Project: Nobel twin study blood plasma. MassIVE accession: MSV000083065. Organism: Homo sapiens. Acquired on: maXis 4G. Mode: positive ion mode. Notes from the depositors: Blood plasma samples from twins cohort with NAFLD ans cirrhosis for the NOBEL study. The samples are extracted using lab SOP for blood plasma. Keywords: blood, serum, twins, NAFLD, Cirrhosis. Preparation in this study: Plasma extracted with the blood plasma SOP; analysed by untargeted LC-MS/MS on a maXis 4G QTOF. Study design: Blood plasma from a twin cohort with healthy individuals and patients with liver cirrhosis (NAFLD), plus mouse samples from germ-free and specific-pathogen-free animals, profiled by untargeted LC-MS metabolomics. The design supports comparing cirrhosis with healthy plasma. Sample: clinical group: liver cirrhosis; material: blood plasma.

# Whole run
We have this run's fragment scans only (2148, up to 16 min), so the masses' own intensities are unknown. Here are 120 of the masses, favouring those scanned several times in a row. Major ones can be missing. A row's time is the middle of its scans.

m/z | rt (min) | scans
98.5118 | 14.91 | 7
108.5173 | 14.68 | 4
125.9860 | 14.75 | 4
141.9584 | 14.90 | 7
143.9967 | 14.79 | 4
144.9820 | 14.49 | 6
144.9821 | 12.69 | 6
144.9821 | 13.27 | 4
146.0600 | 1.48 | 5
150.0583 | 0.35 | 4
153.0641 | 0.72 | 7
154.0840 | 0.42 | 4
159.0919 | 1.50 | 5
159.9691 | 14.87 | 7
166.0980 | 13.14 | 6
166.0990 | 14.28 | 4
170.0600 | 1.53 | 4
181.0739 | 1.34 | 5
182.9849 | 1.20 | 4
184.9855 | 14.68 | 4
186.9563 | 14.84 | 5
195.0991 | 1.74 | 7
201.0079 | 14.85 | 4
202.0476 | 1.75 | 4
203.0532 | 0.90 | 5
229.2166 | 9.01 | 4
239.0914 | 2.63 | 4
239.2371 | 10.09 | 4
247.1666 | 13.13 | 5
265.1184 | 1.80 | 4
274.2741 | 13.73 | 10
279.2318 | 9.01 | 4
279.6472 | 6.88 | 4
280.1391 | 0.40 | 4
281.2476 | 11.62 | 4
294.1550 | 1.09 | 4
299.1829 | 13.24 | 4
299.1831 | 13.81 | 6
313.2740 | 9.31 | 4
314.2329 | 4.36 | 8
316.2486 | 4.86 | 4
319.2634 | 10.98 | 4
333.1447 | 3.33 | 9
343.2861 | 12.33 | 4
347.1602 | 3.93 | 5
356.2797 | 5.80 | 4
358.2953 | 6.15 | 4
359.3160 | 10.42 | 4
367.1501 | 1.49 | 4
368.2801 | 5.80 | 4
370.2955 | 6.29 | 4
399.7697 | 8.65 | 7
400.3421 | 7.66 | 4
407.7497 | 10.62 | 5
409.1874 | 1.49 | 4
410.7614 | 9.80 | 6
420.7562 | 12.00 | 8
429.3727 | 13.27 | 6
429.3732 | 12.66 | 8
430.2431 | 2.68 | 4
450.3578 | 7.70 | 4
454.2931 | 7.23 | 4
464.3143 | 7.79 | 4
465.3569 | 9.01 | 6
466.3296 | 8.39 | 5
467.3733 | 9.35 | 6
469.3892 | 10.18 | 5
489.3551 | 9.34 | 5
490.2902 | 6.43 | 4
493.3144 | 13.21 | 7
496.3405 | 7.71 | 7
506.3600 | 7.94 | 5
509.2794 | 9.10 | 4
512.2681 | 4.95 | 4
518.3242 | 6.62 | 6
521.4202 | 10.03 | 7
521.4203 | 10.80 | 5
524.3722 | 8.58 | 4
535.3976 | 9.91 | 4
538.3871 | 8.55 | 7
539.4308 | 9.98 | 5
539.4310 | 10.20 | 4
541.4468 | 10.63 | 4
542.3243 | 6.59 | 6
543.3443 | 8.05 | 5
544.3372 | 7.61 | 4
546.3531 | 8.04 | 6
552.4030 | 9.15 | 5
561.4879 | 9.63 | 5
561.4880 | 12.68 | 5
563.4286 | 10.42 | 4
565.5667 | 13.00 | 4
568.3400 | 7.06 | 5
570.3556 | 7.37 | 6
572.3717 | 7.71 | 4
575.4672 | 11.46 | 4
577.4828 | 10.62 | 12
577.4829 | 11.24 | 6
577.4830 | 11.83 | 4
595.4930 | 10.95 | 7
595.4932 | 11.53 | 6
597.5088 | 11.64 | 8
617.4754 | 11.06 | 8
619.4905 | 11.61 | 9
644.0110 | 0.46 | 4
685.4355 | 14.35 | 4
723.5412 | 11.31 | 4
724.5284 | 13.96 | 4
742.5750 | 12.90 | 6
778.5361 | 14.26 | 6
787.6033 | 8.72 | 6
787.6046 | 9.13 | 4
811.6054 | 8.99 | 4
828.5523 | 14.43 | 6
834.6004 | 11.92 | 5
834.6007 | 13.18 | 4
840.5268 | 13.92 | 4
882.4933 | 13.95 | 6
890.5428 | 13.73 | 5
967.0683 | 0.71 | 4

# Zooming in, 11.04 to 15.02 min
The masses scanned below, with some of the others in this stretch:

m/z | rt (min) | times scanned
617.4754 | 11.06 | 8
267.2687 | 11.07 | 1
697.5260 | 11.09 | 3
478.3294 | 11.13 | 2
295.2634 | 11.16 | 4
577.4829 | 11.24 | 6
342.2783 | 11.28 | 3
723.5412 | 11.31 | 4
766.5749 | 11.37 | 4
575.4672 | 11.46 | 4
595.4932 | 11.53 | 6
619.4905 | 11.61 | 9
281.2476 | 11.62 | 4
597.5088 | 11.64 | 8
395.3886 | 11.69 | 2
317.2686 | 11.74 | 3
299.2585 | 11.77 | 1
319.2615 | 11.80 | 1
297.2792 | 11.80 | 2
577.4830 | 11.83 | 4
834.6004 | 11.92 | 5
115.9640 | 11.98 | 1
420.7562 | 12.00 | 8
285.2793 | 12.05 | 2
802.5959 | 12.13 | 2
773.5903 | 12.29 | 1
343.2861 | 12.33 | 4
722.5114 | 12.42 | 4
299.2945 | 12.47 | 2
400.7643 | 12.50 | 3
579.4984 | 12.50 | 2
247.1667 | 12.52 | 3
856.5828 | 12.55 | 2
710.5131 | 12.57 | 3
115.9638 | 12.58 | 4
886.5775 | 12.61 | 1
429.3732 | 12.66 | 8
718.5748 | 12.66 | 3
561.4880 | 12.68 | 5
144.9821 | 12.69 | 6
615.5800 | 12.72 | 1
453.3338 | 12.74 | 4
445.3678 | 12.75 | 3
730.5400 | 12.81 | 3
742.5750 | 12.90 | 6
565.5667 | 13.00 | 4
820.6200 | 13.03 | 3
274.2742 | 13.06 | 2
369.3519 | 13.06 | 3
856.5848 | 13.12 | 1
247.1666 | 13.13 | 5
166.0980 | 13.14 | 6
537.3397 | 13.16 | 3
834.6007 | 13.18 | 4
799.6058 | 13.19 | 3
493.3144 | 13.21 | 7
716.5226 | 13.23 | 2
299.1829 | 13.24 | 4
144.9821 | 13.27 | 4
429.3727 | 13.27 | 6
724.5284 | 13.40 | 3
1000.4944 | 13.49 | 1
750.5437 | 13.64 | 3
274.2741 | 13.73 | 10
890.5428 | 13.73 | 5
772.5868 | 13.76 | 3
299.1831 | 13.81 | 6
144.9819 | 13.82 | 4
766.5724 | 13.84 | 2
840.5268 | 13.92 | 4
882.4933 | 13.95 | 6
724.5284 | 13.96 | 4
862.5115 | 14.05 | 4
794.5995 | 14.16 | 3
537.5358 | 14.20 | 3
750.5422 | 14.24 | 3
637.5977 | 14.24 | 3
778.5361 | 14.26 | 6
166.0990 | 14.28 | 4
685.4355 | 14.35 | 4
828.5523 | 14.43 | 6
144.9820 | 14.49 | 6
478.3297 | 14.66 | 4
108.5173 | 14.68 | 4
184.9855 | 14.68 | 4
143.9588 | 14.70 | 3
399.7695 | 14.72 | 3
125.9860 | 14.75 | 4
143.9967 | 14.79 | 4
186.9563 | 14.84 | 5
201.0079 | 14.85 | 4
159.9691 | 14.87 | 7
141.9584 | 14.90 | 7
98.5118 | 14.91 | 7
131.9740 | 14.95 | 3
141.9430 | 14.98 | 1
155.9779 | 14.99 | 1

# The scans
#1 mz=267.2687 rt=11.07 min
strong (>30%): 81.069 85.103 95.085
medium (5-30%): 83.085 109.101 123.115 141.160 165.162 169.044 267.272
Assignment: Composition C18H35O+; not identified further. (p = 1.00).
Structure candidates for C18H36O2 [M+H-H2O]+, most likely first:
  stearic acid, CCCCCCCCCCCCCCCCCC(=O)O (10%)
  none of these (90%)
Peak assignments:
  81.069: C6H9+
  83.085: C6H11+
  95.085: C7H11+
  109.101: C8H13+

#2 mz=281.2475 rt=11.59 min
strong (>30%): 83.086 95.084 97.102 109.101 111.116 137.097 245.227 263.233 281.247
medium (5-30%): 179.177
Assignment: Composition C18H33O2+; not identified further.

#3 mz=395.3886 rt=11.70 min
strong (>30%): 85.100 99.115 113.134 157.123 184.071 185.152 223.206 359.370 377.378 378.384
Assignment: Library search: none. No confident formula. Neutral losses: H2O to 377.378.

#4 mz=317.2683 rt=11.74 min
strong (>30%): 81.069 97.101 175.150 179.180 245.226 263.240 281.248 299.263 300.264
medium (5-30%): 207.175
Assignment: Ion C18H37O4+, likely [M+H]+ of C18H36O4; structure open.

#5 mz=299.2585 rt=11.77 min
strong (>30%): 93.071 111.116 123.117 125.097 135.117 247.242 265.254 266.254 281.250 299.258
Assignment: Composition C18H35O3+; not identified further.

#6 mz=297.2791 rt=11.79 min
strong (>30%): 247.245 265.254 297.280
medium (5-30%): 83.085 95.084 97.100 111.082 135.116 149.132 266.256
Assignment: Composition C19H37O2+; not identified further. A better scan would help confirm this.

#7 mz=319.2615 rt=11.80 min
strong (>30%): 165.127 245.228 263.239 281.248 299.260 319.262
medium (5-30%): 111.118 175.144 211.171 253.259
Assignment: Best ion formula, uncertain: C19H36NaO2+. Another ion of the same compound would help confirm this.

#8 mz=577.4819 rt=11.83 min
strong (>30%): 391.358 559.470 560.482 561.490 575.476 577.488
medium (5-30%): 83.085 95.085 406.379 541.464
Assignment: Best ion formula, uncertain: C36H65O5+.

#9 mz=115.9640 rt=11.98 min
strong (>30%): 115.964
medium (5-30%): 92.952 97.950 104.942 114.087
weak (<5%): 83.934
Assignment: Likely inorganic or metal-containing ion. (p = 0.65)

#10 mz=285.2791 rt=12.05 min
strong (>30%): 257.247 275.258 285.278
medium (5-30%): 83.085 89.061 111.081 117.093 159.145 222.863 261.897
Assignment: Composition C18H37O2+; not identified further. (p = 0.93). Class: Fatty Acyls.
Structure candidates for C18H36O2 [M+H]+, most likely first:
  stearic acid, CCCCCCCCCCCCCCCCCC(=O)O (26%)
  ethyl hexadecanoate, CCCCCCCCCCCCCCCC(=O)OCC (13%)
  none of these (61%)
Peak assignments:
  83.085: C6H11+
  257.247: C16H33O2+ (loss of C2H4)
  285.278: precursor

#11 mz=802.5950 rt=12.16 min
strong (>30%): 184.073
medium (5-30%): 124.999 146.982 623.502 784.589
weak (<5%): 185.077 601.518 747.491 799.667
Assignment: Ion C44H85NO9P+, likely [M+H]+ of C44H84NO9P; structure open. (p = 0.90). Class: Glycerophospholipids.
Peak assignments:
  124.999: C2H6O4P+
  184.073: C5H15NO4P+

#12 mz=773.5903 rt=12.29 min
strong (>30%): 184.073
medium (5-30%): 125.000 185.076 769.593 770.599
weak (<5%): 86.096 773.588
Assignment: Best ion formula, uncertain: C43H83NO8P+. What was isolated is the M+1 isotope of that ion. (p = 0.51)

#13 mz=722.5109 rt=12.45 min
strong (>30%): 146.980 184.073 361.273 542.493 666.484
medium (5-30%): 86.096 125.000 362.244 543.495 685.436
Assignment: Best ion formula, uncertain: C41H73NO7P+. (p = 0.51).
Peak assignments:
  86.096: C5H12N+
  125.000: C2H6O4P+
  184.073: C5H15NO4P+
  361.273: C23H37O3+
  362.244: C18H37NO4P+
  542.493: C36H64NO2+
  666.484: C38H69NO6P+ (loss of C3H4O)

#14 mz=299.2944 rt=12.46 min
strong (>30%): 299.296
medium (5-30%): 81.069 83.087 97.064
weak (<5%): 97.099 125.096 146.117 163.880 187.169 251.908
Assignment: Ion C19H39O2+, likely [M+H]+ of C19H38O2; structure open.

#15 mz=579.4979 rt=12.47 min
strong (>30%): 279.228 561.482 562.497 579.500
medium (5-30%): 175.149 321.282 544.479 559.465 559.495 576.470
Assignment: Best ion formula, uncertain: C36H67O5+.

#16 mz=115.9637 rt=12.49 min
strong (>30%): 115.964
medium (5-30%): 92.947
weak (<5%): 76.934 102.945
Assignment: Likely inorganic or metal-containing ion. A better scan would help confirm this. (p = 0.77)

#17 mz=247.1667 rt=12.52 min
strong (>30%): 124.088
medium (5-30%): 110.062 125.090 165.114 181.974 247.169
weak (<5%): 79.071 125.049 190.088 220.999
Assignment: Composition C12H19N6+; not identified further. A better scan would help confirm this.

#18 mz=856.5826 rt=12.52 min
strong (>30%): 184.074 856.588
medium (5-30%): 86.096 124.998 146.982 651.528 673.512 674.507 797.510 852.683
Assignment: Ion C50H83NO8P+, likely [M+H]+ of C50H82NO8P; structure open. (p = 0.79). Class: Glycerophospholipids. A better scan would help confirm this.
Peak assignments:
  86.096: C5H12N+
  184.074: C5H15NO4P+
  797.510: C47H74O8P+ (loss of C3H9N)
  856.588: precursor

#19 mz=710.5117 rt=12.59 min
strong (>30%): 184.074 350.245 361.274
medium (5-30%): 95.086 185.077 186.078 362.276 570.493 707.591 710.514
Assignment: Lipid: PC O-32:5 (C40H72NO7P, [M+H]+). Only the total of carbons and double bonds is known.
Peak assignments:
  95.086: C7H11+
  184.074: C5H15NO4P+
  350.245: C17H37NO4P+
  361.274: C23H37O3+
  710.514: precursor

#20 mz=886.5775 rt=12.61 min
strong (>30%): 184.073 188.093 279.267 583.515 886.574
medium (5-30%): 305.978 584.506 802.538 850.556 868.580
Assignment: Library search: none. No confident formula. Neutral losses: 2 H2O to 850.556.

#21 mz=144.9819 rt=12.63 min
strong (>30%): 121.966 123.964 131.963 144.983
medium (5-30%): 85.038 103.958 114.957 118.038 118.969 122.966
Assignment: Likely inorganic or metal-containing ion. (p = 0.80)

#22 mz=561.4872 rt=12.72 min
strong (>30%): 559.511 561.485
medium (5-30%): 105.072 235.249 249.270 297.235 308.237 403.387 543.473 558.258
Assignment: Best ion formula, uncertain: C36H65O4+. A better scan would help confirm this.

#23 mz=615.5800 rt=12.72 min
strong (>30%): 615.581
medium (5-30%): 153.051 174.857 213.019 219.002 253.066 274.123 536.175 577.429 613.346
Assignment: Best ion formula, uncertain: C38H76N2NaO2+. Another ion of the same compound would help confirm this.

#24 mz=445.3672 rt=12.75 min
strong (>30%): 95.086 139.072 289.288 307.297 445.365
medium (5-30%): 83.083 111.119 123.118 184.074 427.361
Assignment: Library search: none. No confident formula. Low-mass fragments fit 95.086 C7H11+.

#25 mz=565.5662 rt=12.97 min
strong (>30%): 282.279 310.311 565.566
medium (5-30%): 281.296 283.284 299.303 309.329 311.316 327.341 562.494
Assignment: [M+H]+ of C36H72N2O2; probably N-[2-(hexadecanoylamino)ethyl]octadecanamide, CCCCCCCCCCCCCCCCCC(=O)NCCNC(=O)CCCCCCCCCCCCCCC or a near isomer. (p = 0.74). Class: Fatty Acyls. A better scan would help confirm this.
Peak assignments:
  281.296: C18H37N2+
  282.279: C18H36NO+
  310.311: C20H40NO+
  565.566: precursor

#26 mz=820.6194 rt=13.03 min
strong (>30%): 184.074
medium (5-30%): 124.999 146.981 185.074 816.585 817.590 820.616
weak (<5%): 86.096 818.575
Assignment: Tentatively the lipid PC O-40:6 (C48H86NO7P, [M+H]+). A better scan would help confirm this. (p = 0.68).
Peak assignments:
  86.096: C5H12N+
  124.999: C2H6O4P+
  184.074: C5H15NO4P+
  820.616: precursor

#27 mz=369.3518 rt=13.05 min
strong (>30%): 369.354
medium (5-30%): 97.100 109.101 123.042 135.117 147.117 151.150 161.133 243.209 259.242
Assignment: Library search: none. No confident formula. Low-mass fragments fit 147.117 C11H15+, 135.117 C10H15+, 109.101 C8H13+.

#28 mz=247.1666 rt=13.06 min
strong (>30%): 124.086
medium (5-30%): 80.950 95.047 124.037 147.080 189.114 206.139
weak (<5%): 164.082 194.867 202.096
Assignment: Composition C12H19N6+; not identified further. A better scan would help confirm this. (p = 0.96).
Peak assignments:
  124.086: C6H10N3+
  189.114: C10H13N4+ (loss of C2H6N2)
  206.139: C10H16N5+ (loss of C2H3N)

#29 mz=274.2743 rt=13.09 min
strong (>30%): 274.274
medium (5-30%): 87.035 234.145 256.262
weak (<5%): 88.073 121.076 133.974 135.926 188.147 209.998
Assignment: Composition C16H36NO2+; not identified further.

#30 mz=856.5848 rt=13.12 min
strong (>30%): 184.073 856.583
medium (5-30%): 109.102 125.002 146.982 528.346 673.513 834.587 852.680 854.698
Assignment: Composition C48H84NNaO8P+; not identified further. (p = 0.95). Class: Glycerophospholipids. Another ion of the same compound would help confirm this.
Peak assignments:
  109.102: C8H13+
  146.982: C2H5NaO4P+
  673.513: C36H75NaO7P+
  856.583: precursor

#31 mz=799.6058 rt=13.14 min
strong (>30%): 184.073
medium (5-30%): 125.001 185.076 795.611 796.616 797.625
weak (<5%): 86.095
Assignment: Best ion formula, uncertain: C45H85NO8P+.

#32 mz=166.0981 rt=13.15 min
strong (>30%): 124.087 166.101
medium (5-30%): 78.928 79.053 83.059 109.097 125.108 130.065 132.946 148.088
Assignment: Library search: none. Formula candidates: C8H12N3O+, score 0.10. Neutral losses: H2O to 148.088, C2H2O to 124.087. Low-mass fragments fit 124.087 C6H10N3+.

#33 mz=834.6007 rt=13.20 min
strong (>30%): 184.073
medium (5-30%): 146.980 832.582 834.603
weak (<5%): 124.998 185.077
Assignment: Lipid PC 40:6 (C48H84NO8P, [M+H]+); chains and positions are not fixed. (p = 0.98).
Peak assignments:
  184.073: C5H15NO4P+
  834.603: precursor

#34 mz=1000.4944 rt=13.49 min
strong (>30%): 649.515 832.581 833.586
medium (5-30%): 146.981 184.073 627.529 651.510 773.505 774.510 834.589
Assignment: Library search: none. No confident formula.

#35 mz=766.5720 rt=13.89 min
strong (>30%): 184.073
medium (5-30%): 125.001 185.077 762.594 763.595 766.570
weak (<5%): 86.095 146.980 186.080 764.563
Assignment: Best ion formula, uncertain: C44H81NO7P+. (p = 0.85). Class: Glycerophospholipids. A better scan would help confirm this.
Peak assignments:
  125.001: C2H6O4P+
  184.073: C5H15NO4P+
  766.570: precursor

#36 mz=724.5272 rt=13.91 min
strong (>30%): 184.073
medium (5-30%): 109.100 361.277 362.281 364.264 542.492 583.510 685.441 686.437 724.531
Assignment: Best ion formula, uncertain: C41H75NO7P+. (p = 0.82). Class: Glycerophospholipids.
Peak assignments:
  184.073: C5H15NO4P+
  361.277: C26H35N+•
  364.264: C25H34NO+
  542.492: C36H64NO2+
  583.510: C39H67O3+
  724.531: precursor

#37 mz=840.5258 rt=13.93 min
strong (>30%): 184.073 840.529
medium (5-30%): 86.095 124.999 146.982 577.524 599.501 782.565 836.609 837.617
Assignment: Best ion formula, uncertain: C42H75N5O10P+. (p = 0.56).
Peak assignments:
  124.999: C2H6O4P+
  184.073: C5H15NO4P+
  577.524: C31H69N4O5+
  840.529: precursor

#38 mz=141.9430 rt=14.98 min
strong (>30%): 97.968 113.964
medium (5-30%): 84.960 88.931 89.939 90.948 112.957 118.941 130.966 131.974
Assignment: Likely inorganic or metal-containing ion. (p = 0.80)

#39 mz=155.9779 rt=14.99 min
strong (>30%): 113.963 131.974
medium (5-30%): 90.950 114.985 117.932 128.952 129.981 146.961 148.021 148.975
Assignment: Likely inorganic or metal-containing ion. (p = 0.65)

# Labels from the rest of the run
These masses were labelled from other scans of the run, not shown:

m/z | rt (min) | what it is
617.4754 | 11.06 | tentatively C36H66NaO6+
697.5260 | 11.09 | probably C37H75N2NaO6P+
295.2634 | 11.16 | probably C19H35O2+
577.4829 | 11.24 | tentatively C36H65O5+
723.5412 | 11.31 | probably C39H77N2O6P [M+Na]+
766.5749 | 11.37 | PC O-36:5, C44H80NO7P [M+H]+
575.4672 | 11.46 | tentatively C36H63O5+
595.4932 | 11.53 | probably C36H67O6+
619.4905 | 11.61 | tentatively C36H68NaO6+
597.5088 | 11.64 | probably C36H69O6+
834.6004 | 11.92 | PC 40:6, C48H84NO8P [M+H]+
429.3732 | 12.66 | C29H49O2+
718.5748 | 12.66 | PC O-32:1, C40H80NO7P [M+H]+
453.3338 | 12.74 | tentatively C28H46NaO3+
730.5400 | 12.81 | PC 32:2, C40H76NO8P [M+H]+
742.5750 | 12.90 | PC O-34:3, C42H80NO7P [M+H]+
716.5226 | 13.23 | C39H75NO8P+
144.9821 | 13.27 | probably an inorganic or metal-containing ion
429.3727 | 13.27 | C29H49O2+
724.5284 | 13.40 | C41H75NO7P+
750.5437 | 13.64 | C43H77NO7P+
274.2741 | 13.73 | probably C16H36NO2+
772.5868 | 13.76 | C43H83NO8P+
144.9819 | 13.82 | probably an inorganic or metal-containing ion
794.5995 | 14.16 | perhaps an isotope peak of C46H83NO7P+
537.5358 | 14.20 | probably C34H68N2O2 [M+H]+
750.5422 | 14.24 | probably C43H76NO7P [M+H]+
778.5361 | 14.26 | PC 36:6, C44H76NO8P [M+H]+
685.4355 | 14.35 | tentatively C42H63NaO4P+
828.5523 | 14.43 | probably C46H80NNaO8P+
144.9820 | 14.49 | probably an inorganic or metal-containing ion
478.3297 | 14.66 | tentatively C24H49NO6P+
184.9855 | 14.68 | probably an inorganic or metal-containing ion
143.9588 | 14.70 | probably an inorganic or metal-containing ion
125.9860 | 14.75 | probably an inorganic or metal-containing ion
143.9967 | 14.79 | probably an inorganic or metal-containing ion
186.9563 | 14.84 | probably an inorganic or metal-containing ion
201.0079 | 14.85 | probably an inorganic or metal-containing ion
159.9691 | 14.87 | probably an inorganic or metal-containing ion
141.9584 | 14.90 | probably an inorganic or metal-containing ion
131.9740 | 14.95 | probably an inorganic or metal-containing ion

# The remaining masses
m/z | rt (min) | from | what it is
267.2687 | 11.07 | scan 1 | C18H35O+
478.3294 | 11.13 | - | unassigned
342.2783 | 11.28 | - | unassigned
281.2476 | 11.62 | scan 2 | probably C18H33O2+
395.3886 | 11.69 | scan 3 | unassigned
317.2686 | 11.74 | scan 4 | probably C18H36O4 [M+H]+
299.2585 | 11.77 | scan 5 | probably C18H35O3+
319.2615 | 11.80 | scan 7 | tentatively C19H36NaO2+
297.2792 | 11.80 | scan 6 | probably C19H37O2+
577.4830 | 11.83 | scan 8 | tentatively C36H65O5+
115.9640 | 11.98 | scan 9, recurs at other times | probably an inorganic or metal-containing ion (perhaps background, or a peak's tail)
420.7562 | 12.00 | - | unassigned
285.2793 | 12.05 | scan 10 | C18H37O2+
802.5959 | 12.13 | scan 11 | probably C44H84NO9P [M+H]+
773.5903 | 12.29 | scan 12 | perhaps an isotope peak of C43H83NO8P+
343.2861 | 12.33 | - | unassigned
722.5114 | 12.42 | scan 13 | tentatively C41H73NO7P+
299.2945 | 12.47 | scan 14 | probably C19H38O2 [M+H]+
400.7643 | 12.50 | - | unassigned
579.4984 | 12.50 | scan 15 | tentatively C36H67O5+
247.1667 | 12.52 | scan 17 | probably C12H19N6+
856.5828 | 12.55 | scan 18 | probably C50H82NO8P [M+H]+
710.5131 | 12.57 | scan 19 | PC O-32:5, C40H72NO7P [M+H]+
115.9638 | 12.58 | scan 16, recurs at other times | probably an inorganic or metal-containing ion (perhaps background, or a peak's tail)
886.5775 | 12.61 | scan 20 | unassigned
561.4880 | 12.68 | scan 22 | tentatively C36H65O4+
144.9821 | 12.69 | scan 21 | probably an inorganic or metal-containing ion
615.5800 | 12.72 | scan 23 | tentatively C38H76N2NaO2+
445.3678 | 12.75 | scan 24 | unassigned
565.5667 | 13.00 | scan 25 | likely N-[2-(hexadecanoylamino)ethyl]octadecanamide or an isomer, C36H72N2O2 [M+H]+, usually a lab contaminant
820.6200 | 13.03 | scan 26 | tentatively PC O-40:6, C48H86NO7P [M+H]+
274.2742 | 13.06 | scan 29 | probably C16H36NO2+
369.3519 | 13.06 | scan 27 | unassigned
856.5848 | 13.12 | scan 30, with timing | probably [M+Na]+ of the molecule that gives 834.6007 (PC 40:6)
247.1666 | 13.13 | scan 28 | probably C12H19N6+
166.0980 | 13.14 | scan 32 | unassigned
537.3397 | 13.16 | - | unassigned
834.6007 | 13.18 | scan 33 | PC 40:6, C48H84NO8P [M+H]+
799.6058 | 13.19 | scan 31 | perhaps an isotope peak of C45H85NO8P+
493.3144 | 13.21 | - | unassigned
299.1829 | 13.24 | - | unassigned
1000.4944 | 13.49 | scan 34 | unassigned
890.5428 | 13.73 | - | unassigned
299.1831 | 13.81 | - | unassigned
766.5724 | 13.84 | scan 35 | tentatively C44H81NO7P+
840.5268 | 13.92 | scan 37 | tentatively C42H75N5O10P+
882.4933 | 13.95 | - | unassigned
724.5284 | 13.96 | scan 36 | tentatively C41H75NO7P+
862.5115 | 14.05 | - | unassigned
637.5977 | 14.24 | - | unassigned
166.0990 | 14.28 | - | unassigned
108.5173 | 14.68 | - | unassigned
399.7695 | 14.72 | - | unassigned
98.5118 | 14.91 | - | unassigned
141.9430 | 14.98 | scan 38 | probably an inorganic or metal-containing ion
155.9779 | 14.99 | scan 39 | probably an inorganic or metal-containing ion

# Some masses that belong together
- At 13.18 min, 2 masses probably come from one molecule, PC 40:6 (C48H84NO8P): 834.6007 [M+H]+ and 856.5848 [M+Na]+.